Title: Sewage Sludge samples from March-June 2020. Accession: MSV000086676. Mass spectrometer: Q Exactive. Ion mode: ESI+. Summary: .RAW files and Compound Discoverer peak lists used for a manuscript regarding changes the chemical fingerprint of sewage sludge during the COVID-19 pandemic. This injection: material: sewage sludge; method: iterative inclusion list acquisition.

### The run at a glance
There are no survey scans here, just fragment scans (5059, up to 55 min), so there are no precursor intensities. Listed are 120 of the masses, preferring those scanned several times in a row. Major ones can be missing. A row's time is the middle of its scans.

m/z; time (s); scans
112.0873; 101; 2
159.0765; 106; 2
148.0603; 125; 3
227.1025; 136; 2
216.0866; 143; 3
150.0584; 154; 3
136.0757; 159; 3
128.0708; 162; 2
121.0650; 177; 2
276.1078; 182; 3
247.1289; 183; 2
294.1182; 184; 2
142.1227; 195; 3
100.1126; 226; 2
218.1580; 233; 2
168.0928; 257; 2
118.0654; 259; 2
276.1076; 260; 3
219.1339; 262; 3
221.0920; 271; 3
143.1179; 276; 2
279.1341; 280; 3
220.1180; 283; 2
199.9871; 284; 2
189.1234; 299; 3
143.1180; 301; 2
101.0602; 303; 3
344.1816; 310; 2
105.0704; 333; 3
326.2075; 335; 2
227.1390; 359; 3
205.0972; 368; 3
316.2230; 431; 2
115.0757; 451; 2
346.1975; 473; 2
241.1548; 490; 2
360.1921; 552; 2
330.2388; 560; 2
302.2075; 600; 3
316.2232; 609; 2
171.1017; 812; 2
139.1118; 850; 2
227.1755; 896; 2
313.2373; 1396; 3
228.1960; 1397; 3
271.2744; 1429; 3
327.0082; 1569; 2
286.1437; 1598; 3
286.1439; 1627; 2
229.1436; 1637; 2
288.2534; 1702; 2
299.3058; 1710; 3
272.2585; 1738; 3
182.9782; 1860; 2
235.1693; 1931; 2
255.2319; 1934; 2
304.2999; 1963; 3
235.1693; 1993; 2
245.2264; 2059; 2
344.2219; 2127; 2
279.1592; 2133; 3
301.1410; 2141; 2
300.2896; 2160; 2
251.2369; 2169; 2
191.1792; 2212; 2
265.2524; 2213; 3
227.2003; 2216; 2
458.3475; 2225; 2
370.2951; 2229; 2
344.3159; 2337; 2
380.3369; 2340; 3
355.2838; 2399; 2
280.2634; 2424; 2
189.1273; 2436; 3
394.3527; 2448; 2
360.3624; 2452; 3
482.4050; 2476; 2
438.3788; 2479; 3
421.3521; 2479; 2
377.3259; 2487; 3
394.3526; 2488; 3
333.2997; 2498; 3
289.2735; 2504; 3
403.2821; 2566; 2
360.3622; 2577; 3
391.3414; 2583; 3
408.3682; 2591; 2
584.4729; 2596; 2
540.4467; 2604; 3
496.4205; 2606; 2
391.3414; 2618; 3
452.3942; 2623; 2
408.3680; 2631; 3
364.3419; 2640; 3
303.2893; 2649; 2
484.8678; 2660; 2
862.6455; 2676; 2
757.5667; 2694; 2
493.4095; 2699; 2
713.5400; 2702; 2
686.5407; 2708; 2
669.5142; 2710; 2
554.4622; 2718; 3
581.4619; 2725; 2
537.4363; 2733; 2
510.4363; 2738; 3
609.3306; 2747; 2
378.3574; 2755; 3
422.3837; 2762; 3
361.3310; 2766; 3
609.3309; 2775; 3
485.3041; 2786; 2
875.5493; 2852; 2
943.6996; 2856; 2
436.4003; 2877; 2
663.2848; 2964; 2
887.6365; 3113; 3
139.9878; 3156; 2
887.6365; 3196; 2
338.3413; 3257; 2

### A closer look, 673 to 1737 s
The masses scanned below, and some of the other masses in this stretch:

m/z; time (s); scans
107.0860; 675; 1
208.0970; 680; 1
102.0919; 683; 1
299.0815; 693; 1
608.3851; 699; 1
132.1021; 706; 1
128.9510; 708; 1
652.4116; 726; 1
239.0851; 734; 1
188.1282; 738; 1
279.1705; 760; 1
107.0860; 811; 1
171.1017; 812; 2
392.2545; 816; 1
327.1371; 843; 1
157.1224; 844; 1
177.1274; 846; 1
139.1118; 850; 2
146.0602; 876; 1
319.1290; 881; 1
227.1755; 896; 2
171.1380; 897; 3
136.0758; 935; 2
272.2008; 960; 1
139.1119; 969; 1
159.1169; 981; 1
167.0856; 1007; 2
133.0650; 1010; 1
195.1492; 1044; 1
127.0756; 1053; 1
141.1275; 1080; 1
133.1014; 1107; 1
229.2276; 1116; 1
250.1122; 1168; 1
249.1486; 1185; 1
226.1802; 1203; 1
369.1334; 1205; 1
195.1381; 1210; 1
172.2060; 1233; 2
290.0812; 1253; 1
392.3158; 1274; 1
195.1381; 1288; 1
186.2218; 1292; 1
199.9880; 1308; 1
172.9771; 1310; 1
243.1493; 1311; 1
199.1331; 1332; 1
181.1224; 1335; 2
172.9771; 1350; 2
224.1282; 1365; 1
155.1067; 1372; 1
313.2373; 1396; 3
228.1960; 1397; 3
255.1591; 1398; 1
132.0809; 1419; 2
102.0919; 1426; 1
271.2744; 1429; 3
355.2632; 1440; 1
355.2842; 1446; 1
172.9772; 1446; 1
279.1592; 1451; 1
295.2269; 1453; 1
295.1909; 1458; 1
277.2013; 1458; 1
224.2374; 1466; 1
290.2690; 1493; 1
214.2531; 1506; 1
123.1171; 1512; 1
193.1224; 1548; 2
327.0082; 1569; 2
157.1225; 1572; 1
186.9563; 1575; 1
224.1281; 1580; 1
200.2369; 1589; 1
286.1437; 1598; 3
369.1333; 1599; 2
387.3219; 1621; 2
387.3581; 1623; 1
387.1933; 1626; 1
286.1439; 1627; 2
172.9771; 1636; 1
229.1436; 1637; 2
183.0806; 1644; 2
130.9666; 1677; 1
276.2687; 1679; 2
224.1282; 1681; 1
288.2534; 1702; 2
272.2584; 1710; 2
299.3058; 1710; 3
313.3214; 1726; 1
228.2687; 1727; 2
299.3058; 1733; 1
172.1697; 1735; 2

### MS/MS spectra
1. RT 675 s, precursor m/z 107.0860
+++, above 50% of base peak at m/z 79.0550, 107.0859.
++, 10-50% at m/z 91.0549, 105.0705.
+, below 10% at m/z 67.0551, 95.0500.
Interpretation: Composition C8H11+; not identified further.
Structure candidates for C8H12O [M+H-H2O]+, most likely first:
  2,5-dimethylcyclohexa-2,4-dien-1-ol, CC1=CC=C(C)C(O)C1, p=0.07
  1,5-dimethylcyclohexa-2,4-dien-1-ol, CC1=CC=CC(C)(O)C1, p=0.06
  1,4-dimethylcyclohexa-2,4-dien-1-ol, CC1=CCC(C)(O)C=C1, p=0.05
  not listed, p=0.82
Annotated peaks:
  67.0551 = C5H7+ (loss of C3H4)
  79.0550 = C6H7+ (loss of C2H4)
  91.0549 = C7H7+ (loss of CH4)
  107.0859 = C8H11+ precursor

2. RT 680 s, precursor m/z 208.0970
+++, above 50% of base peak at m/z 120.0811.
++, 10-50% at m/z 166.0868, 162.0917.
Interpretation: N-acetylphenylalanine, CC(=O)NC(Cc1ccccc1)C(=O)O; C11H13NO3, [M+H]+. No standard was run. Class: Carboxylic acids and derivatives.
Structure candidates for C11H13NO3 [M+H]+, most likely first:
  N-acetylphenylalanine, CC(=O)NC(Cc1ccccc1)C(=O)O, p=0.92
  not listed, p=0.08
Annotated peaks:
  120.0811 = C8H10N+ phenylalanine immonium
  162.0917 = C10H12NO+ (loss of CH2O2)
  166.0868 = C9H12NO2+ (loss of C2H2O)

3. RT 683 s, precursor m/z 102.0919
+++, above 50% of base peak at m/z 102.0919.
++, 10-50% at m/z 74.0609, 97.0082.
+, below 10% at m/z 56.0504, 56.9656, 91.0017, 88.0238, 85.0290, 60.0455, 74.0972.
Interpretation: Composition C5H12NO+; not identified further.

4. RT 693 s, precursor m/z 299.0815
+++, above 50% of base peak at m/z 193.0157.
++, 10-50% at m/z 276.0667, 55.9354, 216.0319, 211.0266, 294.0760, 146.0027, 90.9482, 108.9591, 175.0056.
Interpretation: Reads as iron adduct ion (FeC12H21NO4+).

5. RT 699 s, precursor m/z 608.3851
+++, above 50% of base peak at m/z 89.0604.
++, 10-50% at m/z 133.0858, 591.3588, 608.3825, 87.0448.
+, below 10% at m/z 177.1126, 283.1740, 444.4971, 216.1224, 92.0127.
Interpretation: HO-PEG13-OH, OCCOCCOCCOCCOCCOCCOCCOCCOCCOCCOCCOCCOCCO; C26H54O14, [M+NH4]+. No standard was run. Class: Organooxygen compounds.
Structure candidates for C26H54O14 [M+NH4]+, most likely first:
  HO-PEG13-OH, OCCOCCOCCOCCOCCOCCOCCOCCOCCOCCOCCOCCOCCO, p=0.93
  not listed, p=0.07
Annotated peaks:
  87.0448 = C4H7O2+
  89.0604 = C4H9O2+
  133.0858 = C6H13O3+
  177.1126 = C8H17O4+
  608.3825 = C26H58NO14+ precursor

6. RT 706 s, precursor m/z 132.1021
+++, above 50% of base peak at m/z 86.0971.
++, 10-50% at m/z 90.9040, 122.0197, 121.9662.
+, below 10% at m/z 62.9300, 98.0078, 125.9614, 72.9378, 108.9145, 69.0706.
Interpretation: Likely formula C6H13NO2 ([M+H]+, ion C6H14NO2+).
Structure candidates for C6H13NO2 [M+H]+, most likely first:
  Leucine, CC(C)CC(N)C(=O)O, p=0.28
  Isoleucine, CCC(C)C(N)C(=O)O, p=0.10
  not listed, p=0.62
Annotated peaks:
  69.0706 = C5H9+ (loss of CH5NO2)
  86.0971 = C5H12N+ (loss of CH2O2)

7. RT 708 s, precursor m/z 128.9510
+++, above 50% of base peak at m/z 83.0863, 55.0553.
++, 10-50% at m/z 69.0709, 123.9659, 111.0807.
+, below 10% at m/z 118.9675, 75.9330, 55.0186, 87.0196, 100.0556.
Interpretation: No confident formula. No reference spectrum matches.

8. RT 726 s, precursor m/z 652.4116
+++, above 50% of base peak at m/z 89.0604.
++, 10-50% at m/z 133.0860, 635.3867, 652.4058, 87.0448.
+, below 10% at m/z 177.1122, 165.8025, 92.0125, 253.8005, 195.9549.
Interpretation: [M+NH4]+ of C28H58O15, probably HO-PEG14-OH, OCCOCCOCCOCCOCCOCCOCCOCCOCCOCCOCCOCCOCCOCCO.
Structure candidates for C28H58O15 [M+NH4]+, most likely first:
  HO-PEG14-OH, OCCOCCOCCOCCOCCOCCOCCOCCOCCOCCOCCOCCOCCOCCO, p=0.84
  not listed, p=0.16
Annotated peaks:
  87.0448 = C4H7O2+
  89.0604 = C4H9O2+
  133.0860 = C6H13O3+
  177.1122 = C8H17O4+
  635.3867 = C28H59O15+ (loss of NH3)

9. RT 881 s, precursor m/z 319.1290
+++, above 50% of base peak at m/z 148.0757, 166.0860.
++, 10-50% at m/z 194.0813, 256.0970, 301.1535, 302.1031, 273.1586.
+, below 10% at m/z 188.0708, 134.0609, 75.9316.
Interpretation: Best ion formula, uncertain: C16H19N2O5+.
Annotated peaks:
  134.0609 = C8H8NO+
  148.0757 = C9H10NO+
  166.0860 = C9H12NO2+
  188.0708 = C11H10NO2+
  194.0813 = C10H12NO3+
  256.0970 = C15H14NO3+ (loss of CH5NO2)
  302.1031 = C16H16NO5+ (loss of NH3)

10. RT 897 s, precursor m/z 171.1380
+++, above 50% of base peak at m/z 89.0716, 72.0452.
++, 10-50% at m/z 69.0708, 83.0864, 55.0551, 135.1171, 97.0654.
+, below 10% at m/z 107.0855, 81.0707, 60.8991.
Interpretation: Likely formula C10H18O2 ([M+H]+, ion C10H19O2+).

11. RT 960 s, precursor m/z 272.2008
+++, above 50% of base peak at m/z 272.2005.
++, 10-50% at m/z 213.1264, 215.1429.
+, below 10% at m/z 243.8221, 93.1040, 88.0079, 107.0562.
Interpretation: Best ion formula, uncertain: C18H26NO+.

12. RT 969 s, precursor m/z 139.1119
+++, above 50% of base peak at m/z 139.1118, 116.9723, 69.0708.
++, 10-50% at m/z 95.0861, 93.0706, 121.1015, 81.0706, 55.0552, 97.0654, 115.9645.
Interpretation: Composition C9H15O+; not identified further.
Structure candidates for C9H14O [M+H]+, most likely first:
  Trans,cis-2,6-Nonadienal, CCC=CCCC=CC=O, p=0.08
  not listed, p=0.92
Annotated peaks:
  55.0552 = C4H7+ (loss of C5H8O)
  69.0708 = C5H9+ (loss of C4H6O)
  81.0706 = C6H9+ (loss of C3H6O)
  93.0706 = C7H9+ (loss of C2H6O)
  95.0861 = C7H11+ (loss of C2H4O)
  97.0654 = C6H9O+ (loss of C3H6)
  121.1015 = C9H13+ (loss of H2O)
  139.1118 = C9H15O+ precursor

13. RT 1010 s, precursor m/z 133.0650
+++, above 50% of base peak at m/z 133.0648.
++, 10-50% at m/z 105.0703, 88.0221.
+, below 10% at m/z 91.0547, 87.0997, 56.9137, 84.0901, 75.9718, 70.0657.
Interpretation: Composition C9H9O+; not identified further. This scan alone may not settle the call.
Annotated peaks:
  91.0547 = C7H7+ (loss of C2H2O)
  105.0703 = C8H9+ (loss of CO)
  133.0648 = C9H9O+ precursor

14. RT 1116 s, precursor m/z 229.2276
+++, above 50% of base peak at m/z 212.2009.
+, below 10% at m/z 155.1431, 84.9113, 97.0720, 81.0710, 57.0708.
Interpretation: Likely formula C13H28N2O ([M+H]+, ion C13H29N2O+).
Structure candidates for C13H28N2O [M+H]+, most likely first:
  N-(3-aminopropyl)decanamide, CCCCCCCCCC(=O)NCCCN, p=0.42
  N-(2-aminoethyl)undecanamide, CCCCCCCCCCC(=O)NCCN, p=0.11
  N-(4-aminobutyl)nonanamide, CCCCCCCCC(=O)NCCCCN (in silico), p=0.05
  not listed, p=0.42
Annotated peaks:
  57.0708 = C4H9+
  81.0710 = C6H9+
  155.1431 = C10H19O+ (loss of C3H10N2)
  212.2009 = C13H26NO+ (loss of NH3)

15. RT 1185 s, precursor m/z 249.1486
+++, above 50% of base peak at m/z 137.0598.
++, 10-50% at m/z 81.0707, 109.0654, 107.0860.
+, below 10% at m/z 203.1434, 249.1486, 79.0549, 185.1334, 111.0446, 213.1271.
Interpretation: Composition C15H21O3+; not identified further.
Annotated peaks:
  79.0549 = C6H7+
  81.0707 = C6H9+
  107.0860 = C8H11+
  109.0654 = C7H9O+
  111.0446 = C6H7O2+
  137.0598 = C8H9O2+
  185.1334 = C14H17+ (loss of CH2O2 + H2O)
  203.1434 = C14H19O+ (loss of CH2O2)
  249.1486 = C15H21O3+ precursor

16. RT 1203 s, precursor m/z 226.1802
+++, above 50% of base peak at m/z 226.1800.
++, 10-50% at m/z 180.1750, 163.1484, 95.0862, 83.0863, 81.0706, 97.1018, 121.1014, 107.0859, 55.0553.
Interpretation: Composition C13H24NO2+; not identified further.
Annotated peaks:
  55.0553 = C4H7+
  81.0706 = C6H9+
  83.0863 = C6H11+
  95.0862 = C7H11+
  97.1018 = C7H13+
  107.0859 = C8H11+
  121.1014 = C9H13+
  163.1484 = C12H19+ (loss of CH5NO2)
  180.1750 = C12H22N+ (loss of CH2O2)
  226.1800 = C13H24NO2+ precursor

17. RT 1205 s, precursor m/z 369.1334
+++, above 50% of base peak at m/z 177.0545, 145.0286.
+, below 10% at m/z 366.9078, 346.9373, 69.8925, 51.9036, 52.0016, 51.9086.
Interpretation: Composition C21H21O6+; not identified further.
Annotated peaks:
  145.0286 = C9H5O2+
  177.0545 = C10H9O3+

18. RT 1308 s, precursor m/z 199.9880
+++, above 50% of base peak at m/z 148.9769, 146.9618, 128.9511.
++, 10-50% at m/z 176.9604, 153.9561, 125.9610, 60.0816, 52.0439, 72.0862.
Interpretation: Likely inorganic or metal-containing ion.

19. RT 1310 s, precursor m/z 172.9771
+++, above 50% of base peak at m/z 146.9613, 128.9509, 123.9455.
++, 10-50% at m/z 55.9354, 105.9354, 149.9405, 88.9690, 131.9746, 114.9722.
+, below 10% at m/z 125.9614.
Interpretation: Likely inorganic or metal-containing ion.

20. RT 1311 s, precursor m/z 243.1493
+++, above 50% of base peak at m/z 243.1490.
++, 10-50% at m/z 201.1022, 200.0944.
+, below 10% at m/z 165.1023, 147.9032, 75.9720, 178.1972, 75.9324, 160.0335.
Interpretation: Likely formula C15H18N2O ([M+H]+, ion C15H19N2O+).
Annotated peaks:
  165.1023 = C9H13N2O+ (loss of C6H6)
  200.0944 = C12H12N2O+•
  201.1022 = C12H13N2O+ (loss of C3H6)
  243.1490 = C15H19N2O+ precursor

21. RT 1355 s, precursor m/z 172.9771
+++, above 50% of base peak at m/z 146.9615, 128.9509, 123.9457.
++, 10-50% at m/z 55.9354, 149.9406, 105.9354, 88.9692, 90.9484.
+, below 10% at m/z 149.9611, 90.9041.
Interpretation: Likely inorganic or metal-containing ion.

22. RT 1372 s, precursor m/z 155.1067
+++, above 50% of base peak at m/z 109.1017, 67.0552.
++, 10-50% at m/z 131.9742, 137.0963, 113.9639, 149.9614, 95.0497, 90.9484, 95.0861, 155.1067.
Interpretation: Likely formula C9H14O2 ([M+H]+, ion C9H15O2+).
Annotated peaks:
  67.0552 = C5H7+ (loss of C4H8O2)
  95.0497 = C6H7O+ (loss of C3H8O)
  95.0861 = C7H11+ (loss of C2H4O2)
  109.1017 = C8H13+ (loss of CH2O2)
  137.0963 = C9H13O+ (loss of H2O)
  155.1067 = C9H15O2+ precursor

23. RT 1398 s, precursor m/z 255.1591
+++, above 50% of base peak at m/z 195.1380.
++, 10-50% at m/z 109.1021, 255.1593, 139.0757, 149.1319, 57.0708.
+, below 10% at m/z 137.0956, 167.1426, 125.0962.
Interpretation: Likely formula C14H22O4 ([M+H]+, ion C14H23O4+).
Annotated peaks:
  57.0708 = C4H9+
  109.1021 = C8H13+
  125.0962 = C8H13O+
  139.0757 = C8H11O2+
  195.1380 = C12H19O2+ (loss of C2H4O2)
  255.1593 = C14H23O4+ precursor

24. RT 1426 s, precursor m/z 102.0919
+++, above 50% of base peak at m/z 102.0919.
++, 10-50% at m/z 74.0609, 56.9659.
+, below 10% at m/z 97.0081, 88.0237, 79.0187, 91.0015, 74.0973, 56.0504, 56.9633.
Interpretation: Composition C5H12NO+; not identified further.

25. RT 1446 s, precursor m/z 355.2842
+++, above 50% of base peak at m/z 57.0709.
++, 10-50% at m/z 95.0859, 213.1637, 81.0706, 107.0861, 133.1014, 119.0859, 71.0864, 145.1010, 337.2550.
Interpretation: Best ion formula, uncertain: C21H39O4+.
Annotated peaks:
  57.0709 = C4H9+
  71.0864 = C5H11+
  81.0706 = C6H9+
  95.0859 = C7H11+
  107.0861 = C8H11+
  119.0859 = C9H11+
  133.1014 = C10H13+
  145.1010 = C11H13+

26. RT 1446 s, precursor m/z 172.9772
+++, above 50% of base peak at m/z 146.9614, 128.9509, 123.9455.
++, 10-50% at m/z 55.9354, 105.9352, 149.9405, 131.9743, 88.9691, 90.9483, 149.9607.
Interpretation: Likely inorganic or metal-containing ion.

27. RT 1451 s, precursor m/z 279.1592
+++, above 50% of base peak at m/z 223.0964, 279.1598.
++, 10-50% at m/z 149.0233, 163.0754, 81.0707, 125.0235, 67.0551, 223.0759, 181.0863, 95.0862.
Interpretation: Likely formula C16H22O4 ([M+H]+, ion C16H23O4+).
Annotated peaks:
  67.0551 = C5H7+
  81.0707 = C6H9+
  95.0862 = C7H11+
  125.0235 = C6H5O3+
  149.0233 = C8H5O3+
  163.0754 = C10H11O2+
  181.0863 = C10H13O3+ (loss of C6H10O)
  279.1598 = C16H23O4+ precursor

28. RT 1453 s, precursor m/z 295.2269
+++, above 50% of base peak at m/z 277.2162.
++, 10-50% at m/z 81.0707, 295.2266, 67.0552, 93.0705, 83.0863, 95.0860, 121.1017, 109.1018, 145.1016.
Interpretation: Composition C18H31O3+; not identified further.
Annotated peaks:
  67.0552 = C5H7+
  81.0707 = C6H9+
  83.0863 = C6H11+
  93.0705 = C7H9+
  95.0860 = C7H11+
  109.1018 = C8H13+
  121.1017 = C9H13+
  145.1016 = C11H13+
  295.2266 = C18H31O3+ precursor

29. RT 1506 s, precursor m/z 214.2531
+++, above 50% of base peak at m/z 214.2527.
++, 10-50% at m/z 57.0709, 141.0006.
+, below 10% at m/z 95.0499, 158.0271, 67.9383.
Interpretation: Composition C14H32N+; not identified further.

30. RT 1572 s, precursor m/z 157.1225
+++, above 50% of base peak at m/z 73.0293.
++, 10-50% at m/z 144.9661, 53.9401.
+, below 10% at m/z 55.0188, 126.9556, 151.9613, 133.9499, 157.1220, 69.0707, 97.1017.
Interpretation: Likely formula C9H16O2 ([M+H]+, ion C9H17O2+).
Annotated peaks:
  55.0188 = C3H3O+
  69.0707 = C5H9+ (loss of C4H8O2)
  73.0293 = C3H5O2+ (loss of C6H12)
  97.1017 = C7H13+ (loss of C2H4O2)
  157.1220 = C9H17O2+ precursor

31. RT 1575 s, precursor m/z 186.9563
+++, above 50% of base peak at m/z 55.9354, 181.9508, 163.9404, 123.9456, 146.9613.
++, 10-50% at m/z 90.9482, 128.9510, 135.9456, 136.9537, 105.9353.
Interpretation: Likely inorganic or metal-containing ion.

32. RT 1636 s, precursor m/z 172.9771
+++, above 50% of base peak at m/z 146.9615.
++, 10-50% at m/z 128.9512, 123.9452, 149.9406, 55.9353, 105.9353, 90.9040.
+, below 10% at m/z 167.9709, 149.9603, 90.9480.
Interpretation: Likely inorganic or metal-containing ion.

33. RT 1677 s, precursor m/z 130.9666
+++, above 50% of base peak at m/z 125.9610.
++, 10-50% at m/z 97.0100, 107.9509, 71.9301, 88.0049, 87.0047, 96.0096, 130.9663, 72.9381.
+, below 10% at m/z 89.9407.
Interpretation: Likely inorganic or metal-containing ion.

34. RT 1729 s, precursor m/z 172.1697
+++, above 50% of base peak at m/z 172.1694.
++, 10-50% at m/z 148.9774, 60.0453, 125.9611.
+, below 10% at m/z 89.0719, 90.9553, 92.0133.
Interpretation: Likely formula C10H21NO ([M+H]+, ion C10H22NO+).

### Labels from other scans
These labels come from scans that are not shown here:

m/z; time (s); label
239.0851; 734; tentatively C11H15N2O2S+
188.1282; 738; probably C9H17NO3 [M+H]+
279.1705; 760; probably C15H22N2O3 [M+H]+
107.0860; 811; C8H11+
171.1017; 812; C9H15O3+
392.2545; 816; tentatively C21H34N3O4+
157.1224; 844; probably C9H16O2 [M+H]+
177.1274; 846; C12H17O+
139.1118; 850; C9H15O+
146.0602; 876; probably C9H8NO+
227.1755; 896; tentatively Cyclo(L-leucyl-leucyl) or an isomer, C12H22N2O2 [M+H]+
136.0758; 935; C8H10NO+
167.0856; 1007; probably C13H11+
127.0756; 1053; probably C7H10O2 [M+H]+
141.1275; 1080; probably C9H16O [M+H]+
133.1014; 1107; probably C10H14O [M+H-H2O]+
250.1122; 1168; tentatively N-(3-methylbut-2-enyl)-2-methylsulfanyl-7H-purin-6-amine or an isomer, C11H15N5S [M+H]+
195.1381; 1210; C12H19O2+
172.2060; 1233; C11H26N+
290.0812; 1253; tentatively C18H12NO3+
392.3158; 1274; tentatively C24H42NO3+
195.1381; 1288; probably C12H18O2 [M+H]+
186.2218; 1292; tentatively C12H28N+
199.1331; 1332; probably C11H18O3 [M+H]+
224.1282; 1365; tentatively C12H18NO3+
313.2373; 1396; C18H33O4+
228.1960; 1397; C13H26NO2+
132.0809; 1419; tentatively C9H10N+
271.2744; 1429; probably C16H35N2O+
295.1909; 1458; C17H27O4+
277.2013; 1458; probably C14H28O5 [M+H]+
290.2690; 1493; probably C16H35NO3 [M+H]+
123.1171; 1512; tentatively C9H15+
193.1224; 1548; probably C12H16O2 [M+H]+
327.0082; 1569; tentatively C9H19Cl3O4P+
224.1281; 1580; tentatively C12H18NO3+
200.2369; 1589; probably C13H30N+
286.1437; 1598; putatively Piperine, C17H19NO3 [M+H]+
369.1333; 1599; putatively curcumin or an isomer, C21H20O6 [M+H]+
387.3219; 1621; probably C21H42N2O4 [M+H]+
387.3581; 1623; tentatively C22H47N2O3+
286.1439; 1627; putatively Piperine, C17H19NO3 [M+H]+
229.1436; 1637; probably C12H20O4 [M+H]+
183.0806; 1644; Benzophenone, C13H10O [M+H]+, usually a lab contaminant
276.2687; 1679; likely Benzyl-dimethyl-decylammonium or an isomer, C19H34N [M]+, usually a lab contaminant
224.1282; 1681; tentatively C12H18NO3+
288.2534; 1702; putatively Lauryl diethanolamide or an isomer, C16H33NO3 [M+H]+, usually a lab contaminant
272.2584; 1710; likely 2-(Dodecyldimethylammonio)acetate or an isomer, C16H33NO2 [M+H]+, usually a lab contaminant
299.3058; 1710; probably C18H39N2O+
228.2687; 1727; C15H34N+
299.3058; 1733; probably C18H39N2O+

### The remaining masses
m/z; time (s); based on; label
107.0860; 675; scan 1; C8H11+
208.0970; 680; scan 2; N-acetylphenylalanine, C11H13NO3 [M+H]+
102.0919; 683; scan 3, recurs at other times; probably C5H12NO+ (perhaps background, or a peak's tail)
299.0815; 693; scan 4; probably an iron adduct ion
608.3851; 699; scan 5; HO-PEG13-OH, C26H54O14 [M+NH4]+, usually a lab contaminant
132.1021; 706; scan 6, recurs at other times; probably C6H13NO2 [M+H]+ (perhaps background, or a peak's tail)
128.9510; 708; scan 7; unknown
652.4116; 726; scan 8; likely HO-PEG14-OH, C28H58O15 [M+NH4]+, usually a lab contaminant
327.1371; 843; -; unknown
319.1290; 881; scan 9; tentatively C16H19N2O5+
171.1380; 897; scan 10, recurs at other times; probably C10H18O2 [M+H]+ (perhaps background, or a peak's tail)
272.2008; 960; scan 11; tentatively C18H26NO+
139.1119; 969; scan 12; C9H15O+
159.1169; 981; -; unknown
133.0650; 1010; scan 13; probably C9H9O+
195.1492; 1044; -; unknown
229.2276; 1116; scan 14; probably C13H28N2O [M+H]+
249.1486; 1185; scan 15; C15H21O3+
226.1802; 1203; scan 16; C13H24NO2+
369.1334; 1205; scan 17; C21H21O6+
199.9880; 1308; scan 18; probably an inorganic or metal-containing ion
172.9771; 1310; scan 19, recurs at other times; probably an inorganic or metal-containing ion (perhaps background, or a peak's tail)
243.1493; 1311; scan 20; probably C15H18N2O [M+H]+
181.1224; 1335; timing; probably [M+H-H2O]+ of the molecule that gives 199.1331 (C11H18O3)
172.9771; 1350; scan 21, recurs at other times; probably an inorganic or metal-containing ion (perhaps background, or a peak's tail)
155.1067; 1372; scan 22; probably C9H14O2 [M+H]+
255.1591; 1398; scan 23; probably C14H22O4 [M+H]+
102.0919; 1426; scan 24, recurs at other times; probably C5H12NO+ (perhaps background, or a peak's tail)
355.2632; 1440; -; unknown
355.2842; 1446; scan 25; tentatively C21H39O4+
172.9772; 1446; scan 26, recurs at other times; probably an inorganic or metal-containing ion (perhaps background, or a peak's tail)
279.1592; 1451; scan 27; probably C16H22O4 [M+H]+
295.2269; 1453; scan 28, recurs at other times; C18H31O3+ (perhaps background, or a peak's tail)
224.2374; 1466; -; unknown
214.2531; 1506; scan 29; probably C14H32N+
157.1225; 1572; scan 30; probably C9H16O2 [M+H]+
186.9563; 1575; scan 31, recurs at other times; probably an inorganic or metal-containing ion (perhaps background, or a peak's tail)
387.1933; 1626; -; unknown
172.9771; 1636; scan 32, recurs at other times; probably an inorganic or metal-containing ion (perhaps background, or a peak's tail)
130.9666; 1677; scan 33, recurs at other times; probably an inorganic or metal-containing ion (perhaps background, or a peak's tail)
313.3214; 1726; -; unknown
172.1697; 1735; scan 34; probably C10H21NO [M+H]+

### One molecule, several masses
- At 1332 s, 2 masses probably come from one molecule, C11H18O3: 199.1331 [M+H]+ and 181.1224 [M+H-H2O]+.